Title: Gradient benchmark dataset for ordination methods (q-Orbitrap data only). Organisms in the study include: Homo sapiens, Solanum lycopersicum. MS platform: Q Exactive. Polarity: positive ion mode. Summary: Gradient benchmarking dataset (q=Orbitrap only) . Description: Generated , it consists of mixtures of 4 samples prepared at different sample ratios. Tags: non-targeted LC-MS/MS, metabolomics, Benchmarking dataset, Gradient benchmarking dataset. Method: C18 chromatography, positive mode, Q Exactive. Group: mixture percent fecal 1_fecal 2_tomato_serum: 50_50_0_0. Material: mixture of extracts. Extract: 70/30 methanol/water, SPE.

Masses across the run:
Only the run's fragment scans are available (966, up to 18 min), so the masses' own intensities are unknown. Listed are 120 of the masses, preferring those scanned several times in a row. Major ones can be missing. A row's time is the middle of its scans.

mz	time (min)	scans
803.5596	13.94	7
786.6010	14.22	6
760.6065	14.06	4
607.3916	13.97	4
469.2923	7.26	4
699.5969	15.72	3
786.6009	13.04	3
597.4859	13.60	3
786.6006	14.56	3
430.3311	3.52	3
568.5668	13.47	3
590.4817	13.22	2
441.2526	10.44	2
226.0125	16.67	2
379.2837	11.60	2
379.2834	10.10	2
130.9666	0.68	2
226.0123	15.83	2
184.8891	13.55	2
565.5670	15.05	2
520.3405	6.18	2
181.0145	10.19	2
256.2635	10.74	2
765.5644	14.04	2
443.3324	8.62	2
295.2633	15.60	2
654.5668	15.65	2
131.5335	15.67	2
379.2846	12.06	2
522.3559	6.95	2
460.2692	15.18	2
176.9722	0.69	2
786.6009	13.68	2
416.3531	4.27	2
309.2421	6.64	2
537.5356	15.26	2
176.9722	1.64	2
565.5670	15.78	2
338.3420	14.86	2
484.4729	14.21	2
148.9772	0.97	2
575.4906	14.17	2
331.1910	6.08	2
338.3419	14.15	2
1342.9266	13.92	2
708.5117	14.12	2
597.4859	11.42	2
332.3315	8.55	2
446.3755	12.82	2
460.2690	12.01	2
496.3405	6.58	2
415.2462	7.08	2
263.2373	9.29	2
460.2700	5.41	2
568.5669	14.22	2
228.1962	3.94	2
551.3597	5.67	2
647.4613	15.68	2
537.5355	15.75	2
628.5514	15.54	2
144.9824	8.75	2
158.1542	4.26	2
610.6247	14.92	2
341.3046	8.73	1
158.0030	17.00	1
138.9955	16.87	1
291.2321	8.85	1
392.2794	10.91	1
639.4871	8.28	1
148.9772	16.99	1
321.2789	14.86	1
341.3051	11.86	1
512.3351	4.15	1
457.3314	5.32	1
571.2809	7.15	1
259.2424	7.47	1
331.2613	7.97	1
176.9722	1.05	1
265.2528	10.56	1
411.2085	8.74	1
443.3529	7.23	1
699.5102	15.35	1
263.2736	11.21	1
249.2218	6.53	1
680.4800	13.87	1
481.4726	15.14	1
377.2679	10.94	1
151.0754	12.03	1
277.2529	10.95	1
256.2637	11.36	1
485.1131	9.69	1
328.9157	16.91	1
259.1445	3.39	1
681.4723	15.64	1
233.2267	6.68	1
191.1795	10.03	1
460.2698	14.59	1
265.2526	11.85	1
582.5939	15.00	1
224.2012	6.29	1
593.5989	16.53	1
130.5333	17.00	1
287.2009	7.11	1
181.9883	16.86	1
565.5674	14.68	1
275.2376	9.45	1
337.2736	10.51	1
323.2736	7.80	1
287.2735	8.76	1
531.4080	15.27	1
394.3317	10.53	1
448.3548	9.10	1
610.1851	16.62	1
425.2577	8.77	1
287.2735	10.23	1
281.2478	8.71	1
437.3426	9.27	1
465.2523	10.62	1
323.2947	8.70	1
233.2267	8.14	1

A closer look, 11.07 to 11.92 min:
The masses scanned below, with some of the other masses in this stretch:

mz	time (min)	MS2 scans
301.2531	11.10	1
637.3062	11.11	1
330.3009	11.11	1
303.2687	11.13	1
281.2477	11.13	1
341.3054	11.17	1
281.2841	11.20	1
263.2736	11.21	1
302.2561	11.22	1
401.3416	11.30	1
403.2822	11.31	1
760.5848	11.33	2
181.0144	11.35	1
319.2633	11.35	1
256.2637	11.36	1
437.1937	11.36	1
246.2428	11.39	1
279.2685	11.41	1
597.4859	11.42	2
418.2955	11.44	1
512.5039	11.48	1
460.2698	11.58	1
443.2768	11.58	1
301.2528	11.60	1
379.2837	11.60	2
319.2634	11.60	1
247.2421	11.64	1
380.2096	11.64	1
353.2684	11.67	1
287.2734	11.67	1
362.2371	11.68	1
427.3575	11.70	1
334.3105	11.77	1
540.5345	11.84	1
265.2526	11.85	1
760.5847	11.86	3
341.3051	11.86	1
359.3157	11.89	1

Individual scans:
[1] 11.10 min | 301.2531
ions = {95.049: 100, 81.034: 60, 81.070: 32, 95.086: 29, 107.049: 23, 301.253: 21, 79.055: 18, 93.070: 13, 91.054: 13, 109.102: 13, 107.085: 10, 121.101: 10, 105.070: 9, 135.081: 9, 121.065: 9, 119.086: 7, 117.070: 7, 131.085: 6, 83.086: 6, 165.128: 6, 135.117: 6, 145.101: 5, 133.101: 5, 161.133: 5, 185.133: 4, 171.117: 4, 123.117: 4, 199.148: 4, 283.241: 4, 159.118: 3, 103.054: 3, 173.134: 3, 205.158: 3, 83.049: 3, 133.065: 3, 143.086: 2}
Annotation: Ion formula C21H33O+; adduct and structure open.
Peak formulas, by exact mass:
79.055 C6H7+
81.034 C5H5O+
81.070 C6H9+
83.086 C6H11+
91.054 C7H7+
93.070 C7H9+
95.049 C6H7O+
95.086 C7H11+
105.070 C8H9+
107.049 C7H7O+
107.085 C8H11+
109.102 C8H13+
117.070 C9H9+
119.086 C9H11+
121.065 C8H9O+
121.101 C9H13+
131.085 C10H11+
133.101 C10H13+
135.081 C9H11O+
135.117 C10H15+
145.101 C11H13+
161.133 C12H17+
165.128 C11H17O+
185.133 C14H17+
301.253 precursor
Possible structures (probability):
44% 2-[(1E,8Z,11Z)-heptadeca-1,8,11-trienyl]furan, CCCCCC=CCC=CCCCCCC=Cc1ccco1 as [M+H]+
9% 1,4-Epoxy-16-hydroxyheneicos-1,3,12,14-tetraene, CCCCCC(O)C=CC=CCCCCCCCc1ccco1 as [M+H-H2O]+
47% something else

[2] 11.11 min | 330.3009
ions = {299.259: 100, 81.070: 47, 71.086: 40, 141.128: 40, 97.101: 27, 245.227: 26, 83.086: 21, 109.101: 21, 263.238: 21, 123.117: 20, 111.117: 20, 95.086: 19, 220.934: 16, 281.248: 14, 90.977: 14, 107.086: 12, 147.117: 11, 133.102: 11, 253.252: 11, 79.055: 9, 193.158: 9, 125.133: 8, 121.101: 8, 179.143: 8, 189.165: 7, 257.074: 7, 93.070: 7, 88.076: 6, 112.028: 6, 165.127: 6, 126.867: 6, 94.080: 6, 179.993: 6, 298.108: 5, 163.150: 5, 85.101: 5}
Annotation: C19H40NO3+; most likely C19H36O3 as [M+NH4]+. No structure assigned.
Peak formulas, by exact mass:
71.086 C5H11+
79.055 C6H7+
81.070 C6H9+
83.086 C6H11+
85.101 C6H13+
93.070 C7H9+
95.086 C7H11+
97.101 C7H13+
107.086 C8H11+
109.101 C8H13+
111.117 C8H15+
121.101 C9H13+
123.117 C9H15+
125.133 C9H17+
133.102 C10H13+
141.128 C9H17O+
147.117 C11H15+
165.127 C11H17O+
179.143 C12H19O+
245.227 C18H29+
253.252 C17H33O+ (loss of C2H7NO2)
263.238 C18H31O+
281.248 C18H33O2+
299.259 C18H35O3+ (loss of CH5N)

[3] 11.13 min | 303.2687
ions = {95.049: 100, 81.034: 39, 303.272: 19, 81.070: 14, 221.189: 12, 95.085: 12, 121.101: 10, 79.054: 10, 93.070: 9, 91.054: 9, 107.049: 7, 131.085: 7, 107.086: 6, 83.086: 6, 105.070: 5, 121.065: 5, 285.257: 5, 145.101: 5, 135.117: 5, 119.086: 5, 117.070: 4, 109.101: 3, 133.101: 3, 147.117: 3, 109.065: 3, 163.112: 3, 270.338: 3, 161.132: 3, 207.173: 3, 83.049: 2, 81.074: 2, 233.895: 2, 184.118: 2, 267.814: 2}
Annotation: Ion formula C21H35O+; adduct and structure open.
Peak formulas, by exact mass:
79.054 C6H7+
81.034 C5H5O+
81.070 C6H9+
83.086 C6H11+
91.054 C7H7+
93.070 C7H9+
95.049 C6H7O+
95.085 C7H11+
105.070 C8H9+
107.049 C7H7O+
107.086 C8H11+
119.086 C9H11+
121.065 C8H9O+
121.101 C9H13+
131.085 C10H11+
135.117 C10H15+
145.101 C11H13+
285.257 C21H33+ (loss of H2O)
303.272 precursor

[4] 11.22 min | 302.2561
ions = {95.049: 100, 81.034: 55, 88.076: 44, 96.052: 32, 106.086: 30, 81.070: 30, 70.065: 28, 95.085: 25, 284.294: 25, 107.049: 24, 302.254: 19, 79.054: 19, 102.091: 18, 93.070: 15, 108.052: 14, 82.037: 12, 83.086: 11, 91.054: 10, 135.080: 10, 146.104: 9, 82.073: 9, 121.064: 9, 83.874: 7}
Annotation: Small ions: 102.091 C5H12NO+, 95.085 C7H11+, 95.049 C6H7O+, 93.070 C7H9+, 91.054 C7H7+, 88.076 C4H10NO+, 83.086 C6H11+, 81.070 C6H9+, 81.034 C5H5O+, 79.054 C6H7+, 70.065 C4H8N+. Possible markers: 70.065 (proline immonium).

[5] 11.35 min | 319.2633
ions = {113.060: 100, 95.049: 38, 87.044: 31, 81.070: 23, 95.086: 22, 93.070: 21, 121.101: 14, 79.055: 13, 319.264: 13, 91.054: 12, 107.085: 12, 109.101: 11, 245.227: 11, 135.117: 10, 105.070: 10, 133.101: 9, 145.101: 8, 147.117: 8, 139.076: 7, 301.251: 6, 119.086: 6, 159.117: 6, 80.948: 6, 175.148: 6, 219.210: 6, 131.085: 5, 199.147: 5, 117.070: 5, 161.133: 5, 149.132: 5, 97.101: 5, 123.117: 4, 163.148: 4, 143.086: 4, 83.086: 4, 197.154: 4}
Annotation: Ion formula C21H35O2+; adduct and structure open.
Peak formulas, by exact mass:
79.055 C6H7+
81.070 C6H9+
83.086 C6H11+
87.044 C4H7O2+
91.054 C7H7+
93.070 C7H9+
95.049 C6H7O+
95.086 C7H11+
97.101 C7H13+
105.070 C8H9+
107.085 C8H11+
109.101 C8H13+
113.060 C6H9O2+
117.070 C9H9+
119.086 C9H11+
121.101 C9H13+
123.117 C9H15+
131.085 C10H11+
133.101 C10H13+
135.117 C10H15+
139.076 C8H11O2+
143.086 C11H11+
145.101 C11H13+
147.117 C11H15+
149.132 C11H17+
159.117 C12H15+
161.133 C12H17+
163.148 C12H19+
175.148 C13H19+
197.154 C12H21O2+
219.210 C16H27+
245.227 C18H29+ (loss of C3H6O2)
319.264 precursor

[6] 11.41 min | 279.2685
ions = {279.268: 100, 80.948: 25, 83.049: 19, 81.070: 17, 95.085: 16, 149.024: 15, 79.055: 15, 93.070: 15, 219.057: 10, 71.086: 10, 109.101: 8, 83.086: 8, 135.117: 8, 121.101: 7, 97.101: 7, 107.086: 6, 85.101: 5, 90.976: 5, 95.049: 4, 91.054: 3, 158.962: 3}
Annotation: Ion formula C19H35O+; adduct and structure open.
Peak formulas, by exact mass:
71.086 C5H11+
79.055 C6H7+
81.070 C6H9+
83.049 C5H7O+
83.086 C6H11+
85.101 C6H13+
91.054 C7H7+
93.070 C7H9+
95.049 C6H7O+
95.085 C7H11+
97.101 C7H13+
107.086 C8H11+
109.101 C8H13+
121.101 C9H13+
135.117 C10H15+
279.268 precursor

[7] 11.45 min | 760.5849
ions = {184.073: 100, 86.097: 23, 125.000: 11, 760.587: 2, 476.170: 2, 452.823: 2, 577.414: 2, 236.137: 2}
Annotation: Lipid: PC 34:1 (C42H82NO8P, [M+H]+).
Peak formulas, by exact mass:
86.097 C5H12N+
125.000 C2H6O4P+
184.073 C5H15NO4P+
760.587 precursor

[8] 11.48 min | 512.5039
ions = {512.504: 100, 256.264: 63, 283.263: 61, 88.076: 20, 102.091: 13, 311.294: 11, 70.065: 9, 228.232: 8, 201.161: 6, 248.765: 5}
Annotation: Ion formula C32H66NO3+; adduct and structure open.
Peak formulas, by exact mass:
70.065 C4H8N+
88.076 C4H10NO+
102.091 C5H12NO+
228.232 C14H30NO+
256.264 C16H34NO+
283.263 C18H35O2+
311.294 C20H39O2+
512.504 precursor

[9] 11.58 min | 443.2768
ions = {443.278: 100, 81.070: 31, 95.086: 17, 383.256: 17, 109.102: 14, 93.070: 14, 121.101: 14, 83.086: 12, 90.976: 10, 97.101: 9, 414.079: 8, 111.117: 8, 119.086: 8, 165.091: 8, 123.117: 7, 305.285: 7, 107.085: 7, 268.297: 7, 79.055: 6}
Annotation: C25H40NaO5+; most likely C25H40O5 as [M+Na]+. No structure assigned. This scan alone may not settle the call.
Peak formulas, by exact mass:
79.055 C6H7+
81.070 C6H9+
83.086 C6H11+
93.070 C7H9+
95.086 C7H11+
97.101 C7H13+
107.085 C8H11+
109.102 C8H13+
111.117 C8H15+
119.086 C9H11+
121.101 C9H13+
123.117 C9H15+
165.091 C10H13O2+
305.285 C21H37O+
383.256 C23H36NaO3+ (loss of C2H4O2)
443.278 precursor

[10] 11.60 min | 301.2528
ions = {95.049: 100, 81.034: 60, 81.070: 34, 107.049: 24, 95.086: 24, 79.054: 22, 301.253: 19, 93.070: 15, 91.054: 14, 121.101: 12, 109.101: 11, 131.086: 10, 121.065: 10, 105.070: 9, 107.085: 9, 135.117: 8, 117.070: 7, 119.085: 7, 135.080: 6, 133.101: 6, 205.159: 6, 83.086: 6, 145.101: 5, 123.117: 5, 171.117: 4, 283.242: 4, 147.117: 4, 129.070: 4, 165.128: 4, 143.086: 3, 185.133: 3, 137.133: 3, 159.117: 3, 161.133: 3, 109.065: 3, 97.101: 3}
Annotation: Ion formula C21H33O+; adduct and structure open.
Peak formulas, by exact mass:
79.054 C6H7+
81.034 C5H5O+
81.070 C6H9+
83.086 C6H11+
91.054 C7H7+
93.070 C7H9+
95.049 C6H7O+
95.086 C7H11+
105.070 C8H9+
107.049 C7H7O+
107.085 C8H11+
109.101 C8H13+
117.070 C9H9+
119.085 C9H11+
121.065 C8H9O+
121.101 C9H13+
123.117 C9H15+
131.086 C10H11+
133.101 C10H13+
135.080 C9H11O+
135.117 C10H15+
145.101 C11H13+
171.117 C13H15+
205.159 C14H21O+ (loss of C7H12)
283.242 C21H31+ (loss of H2O)
301.253 precursor

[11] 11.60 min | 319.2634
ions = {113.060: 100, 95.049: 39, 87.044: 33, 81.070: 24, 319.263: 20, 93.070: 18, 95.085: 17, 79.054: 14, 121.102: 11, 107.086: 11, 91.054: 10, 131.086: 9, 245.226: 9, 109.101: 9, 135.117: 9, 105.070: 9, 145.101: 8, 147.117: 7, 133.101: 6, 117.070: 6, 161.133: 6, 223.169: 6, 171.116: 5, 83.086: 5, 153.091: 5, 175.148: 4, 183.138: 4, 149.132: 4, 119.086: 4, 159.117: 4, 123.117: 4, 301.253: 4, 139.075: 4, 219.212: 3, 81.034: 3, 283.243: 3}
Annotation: Ion formula C21H35O2+; adduct and structure open.
Peak formulas, by exact mass:
79.054 C6H7+
81.070 C6H9+
83.086 C6H11+
87.044 C4H7O2+
91.054 C7H7+
93.070 C7H9+
95.049 C6H7O+
95.085 C7H11+
105.070 C8H9+
107.086 C8H11+
109.101 C8H13+
113.060 C6H9O2+
117.070 C9H9+
119.086 C9H11+
121.102 C9H13+
123.117 C9H15+
131.086 C10H11+
133.101 C10H13+
135.117 C10H15+
145.101 C11H13+
147.117 C11H15+
149.132 C11H17+
153.091 C9H13O2+
159.117 C12H15+
161.133 C12H17+
171.116 C13H15+
175.148 C13H19+
183.138 C11H19O2+
223.169 C14H23O2+ (loss of C7H12)
245.226 C18H29+ (loss of C3H6O2)
319.263 precursor

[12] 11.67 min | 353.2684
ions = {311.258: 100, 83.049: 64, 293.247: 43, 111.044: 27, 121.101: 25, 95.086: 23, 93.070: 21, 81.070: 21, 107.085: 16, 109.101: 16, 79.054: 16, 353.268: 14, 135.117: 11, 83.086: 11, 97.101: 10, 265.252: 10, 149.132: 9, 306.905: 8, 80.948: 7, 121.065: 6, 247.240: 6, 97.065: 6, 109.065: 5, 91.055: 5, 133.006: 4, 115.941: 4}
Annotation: C21H37O4+; most likely C21H36O4 as [M+H]+. No structure assigned.
Peak formulas, by exact mass:
79.054 C6H7+
81.070 C6H9+
83.049 C5H7O+
83.086 C6H11+
91.055 C7H7+
93.070 C7H9+
95.086 C7H11+
97.065 C6H9O+
97.101 C7H13+
107.085 C8H11+
109.065 C7H9O+
109.101 C8H13+
111.044 C6H7O2+
121.065 C8H9O+
121.101 C9H13+
135.117 C10H15+
149.132 C11H17+
265.252 C18H33O+ (loss of C3H4O3)
293.247 C19H33O2+ (loss of C2H4O2)
311.258 C19H35O3+ (loss of C2H2O)
353.268 precursor

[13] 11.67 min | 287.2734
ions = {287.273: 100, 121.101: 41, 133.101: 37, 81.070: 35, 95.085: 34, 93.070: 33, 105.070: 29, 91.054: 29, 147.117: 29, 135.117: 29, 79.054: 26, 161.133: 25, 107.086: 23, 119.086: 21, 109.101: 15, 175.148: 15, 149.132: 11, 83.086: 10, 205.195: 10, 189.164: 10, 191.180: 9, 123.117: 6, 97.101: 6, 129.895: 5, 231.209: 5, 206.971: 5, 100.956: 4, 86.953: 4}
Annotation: Ion formula C21H35+; adduct and structure open.
Peak formulas, by exact mass:
79.054 C6H7+
81.070 C6H9+
83.086 C6H11+
91.054 C7H7+
93.070 C7H9+
95.085 C7H11+
97.101 C7H13+
105.070 C8H9+
107.086 C8H11+
109.101 C8H13+
119.086 C9H11+
121.101 C9H13+
123.117 C9H15+
133.101 C10H13+
135.117 C10H15+
147.117 C11H15+
149.132 C11H17+
161.133 C12H17+
175.148 C13H19+
189.164 C14H21+ (loss of C7H14)
191.180 C14H23+ (loss of C7H12)
205.195 C15H25+ (loss of C6H10)
287.273 precursor

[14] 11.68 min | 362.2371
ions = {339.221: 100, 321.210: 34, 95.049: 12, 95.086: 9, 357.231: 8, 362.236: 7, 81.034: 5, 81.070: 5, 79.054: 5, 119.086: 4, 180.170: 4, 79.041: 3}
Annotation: Small ions: 95.086 C7H11+, 95.049 C6H7O+, 81.034 C5H5O+.

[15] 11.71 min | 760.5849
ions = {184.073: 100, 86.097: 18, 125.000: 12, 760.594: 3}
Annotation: phosphatidylcholine; PC 34:1; C42H82NO8P; [M+H]+.
Peak formulas, by exact mass:
86.097 C5H12N+
125.000 C2H6O4P+
184.073 C5H15NO4P+
760.594 precursor

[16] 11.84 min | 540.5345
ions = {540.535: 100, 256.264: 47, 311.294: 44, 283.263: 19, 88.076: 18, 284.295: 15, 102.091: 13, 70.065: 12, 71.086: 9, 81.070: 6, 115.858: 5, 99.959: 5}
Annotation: Ion formula C34H70NO3+; adduct and structure open.
Peak formulas, by exact mass:
70.065 C4H8N+
71.086 C5H11+
81.070 C6H9+
88.076 C4H10NO+
102.091 C5H12NO+
256.264 C16H34NO+
283.263 C18H35O2+
284.295 C18H38NO+
311.294 C20H39O2+
540.535 precursor

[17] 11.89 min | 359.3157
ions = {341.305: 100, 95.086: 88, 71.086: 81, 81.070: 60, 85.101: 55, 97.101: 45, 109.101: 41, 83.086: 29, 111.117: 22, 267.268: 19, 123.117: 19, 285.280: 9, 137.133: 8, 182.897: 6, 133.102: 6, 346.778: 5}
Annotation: [M+H]+ of C21H42O4. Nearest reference: MG 18:0; the fit is partial.
Peak formulas, by exact mass:
71.086 C5H11+
81.070 C6H9+
83.086 C6H11+
85.101 C6H13+
95.086 C7H11+
97.101 C7H13+
109.101 C8H13+
111.117 C8H15+
123.117 C9H15+
137.133 C10H17+
267.268 C18H35O+ (loss of C3H8O3)
285.280 C18H37O2+ (loss of C3H6O2)
341.305 C21H41O3+ (loss of H2O)

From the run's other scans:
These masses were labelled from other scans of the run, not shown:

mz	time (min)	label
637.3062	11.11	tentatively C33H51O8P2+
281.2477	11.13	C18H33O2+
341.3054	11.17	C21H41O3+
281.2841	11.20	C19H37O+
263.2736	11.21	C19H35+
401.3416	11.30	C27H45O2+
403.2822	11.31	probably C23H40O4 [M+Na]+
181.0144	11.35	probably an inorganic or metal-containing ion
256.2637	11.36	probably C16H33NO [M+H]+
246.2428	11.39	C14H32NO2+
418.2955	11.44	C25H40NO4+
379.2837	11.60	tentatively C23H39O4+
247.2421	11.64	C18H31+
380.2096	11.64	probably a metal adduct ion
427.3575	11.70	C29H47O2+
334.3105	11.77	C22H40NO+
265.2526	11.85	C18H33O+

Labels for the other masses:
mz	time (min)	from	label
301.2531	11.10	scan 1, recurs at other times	C21H33O+ (perhaps background, or a peak's tail)
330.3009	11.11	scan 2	probably C19H36O3 [M+NH4]+
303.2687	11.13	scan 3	C21H35O+
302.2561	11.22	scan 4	unassigned
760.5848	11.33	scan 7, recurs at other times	PC 34:1, C42H82NO8P [M+H]+ (perhaps background, or a peak's tail)
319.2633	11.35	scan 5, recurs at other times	C21H35O2+ (perhaps background, or a peak's tail)
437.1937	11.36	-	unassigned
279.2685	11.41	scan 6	C19H35O+
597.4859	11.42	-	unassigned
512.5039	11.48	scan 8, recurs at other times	C32H66NO3+ (perhaps background, or a peak's tail)
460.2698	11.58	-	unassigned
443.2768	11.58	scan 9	probably C25H40O5 [M+Na]+
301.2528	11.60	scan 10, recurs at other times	C21H33O+ (perhaps background, or a peak's tail)
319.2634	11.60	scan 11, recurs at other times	C21H35O2+ (perhaps background, or a peak's tail)
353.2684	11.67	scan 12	probably C21H36O4 [M+H]+
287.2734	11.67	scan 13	C21H35+
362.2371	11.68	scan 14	unassigned
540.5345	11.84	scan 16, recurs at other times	C34H70NO3+ (perhaps background, or a peak's tail)
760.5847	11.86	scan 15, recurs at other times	PC 34:1, C42H82NO8P [M+H]+ (perhaps background, or a peak's tail)
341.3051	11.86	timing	probably [M+H-H2O]+ of the molecule that gives 359.3157 (tentatively MG 18:0 or an isomer)
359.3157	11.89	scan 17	tentatively MG 18:0 or an isomer, C21H42O4 [M+H]+

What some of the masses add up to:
- At 11.89 min, 2 masses probably come from one molecule, tentatively MG 18:0 or an isomer (C21H42O4): 359.3157 [M+H]+ and 341.3051 [M+H-H2O]+.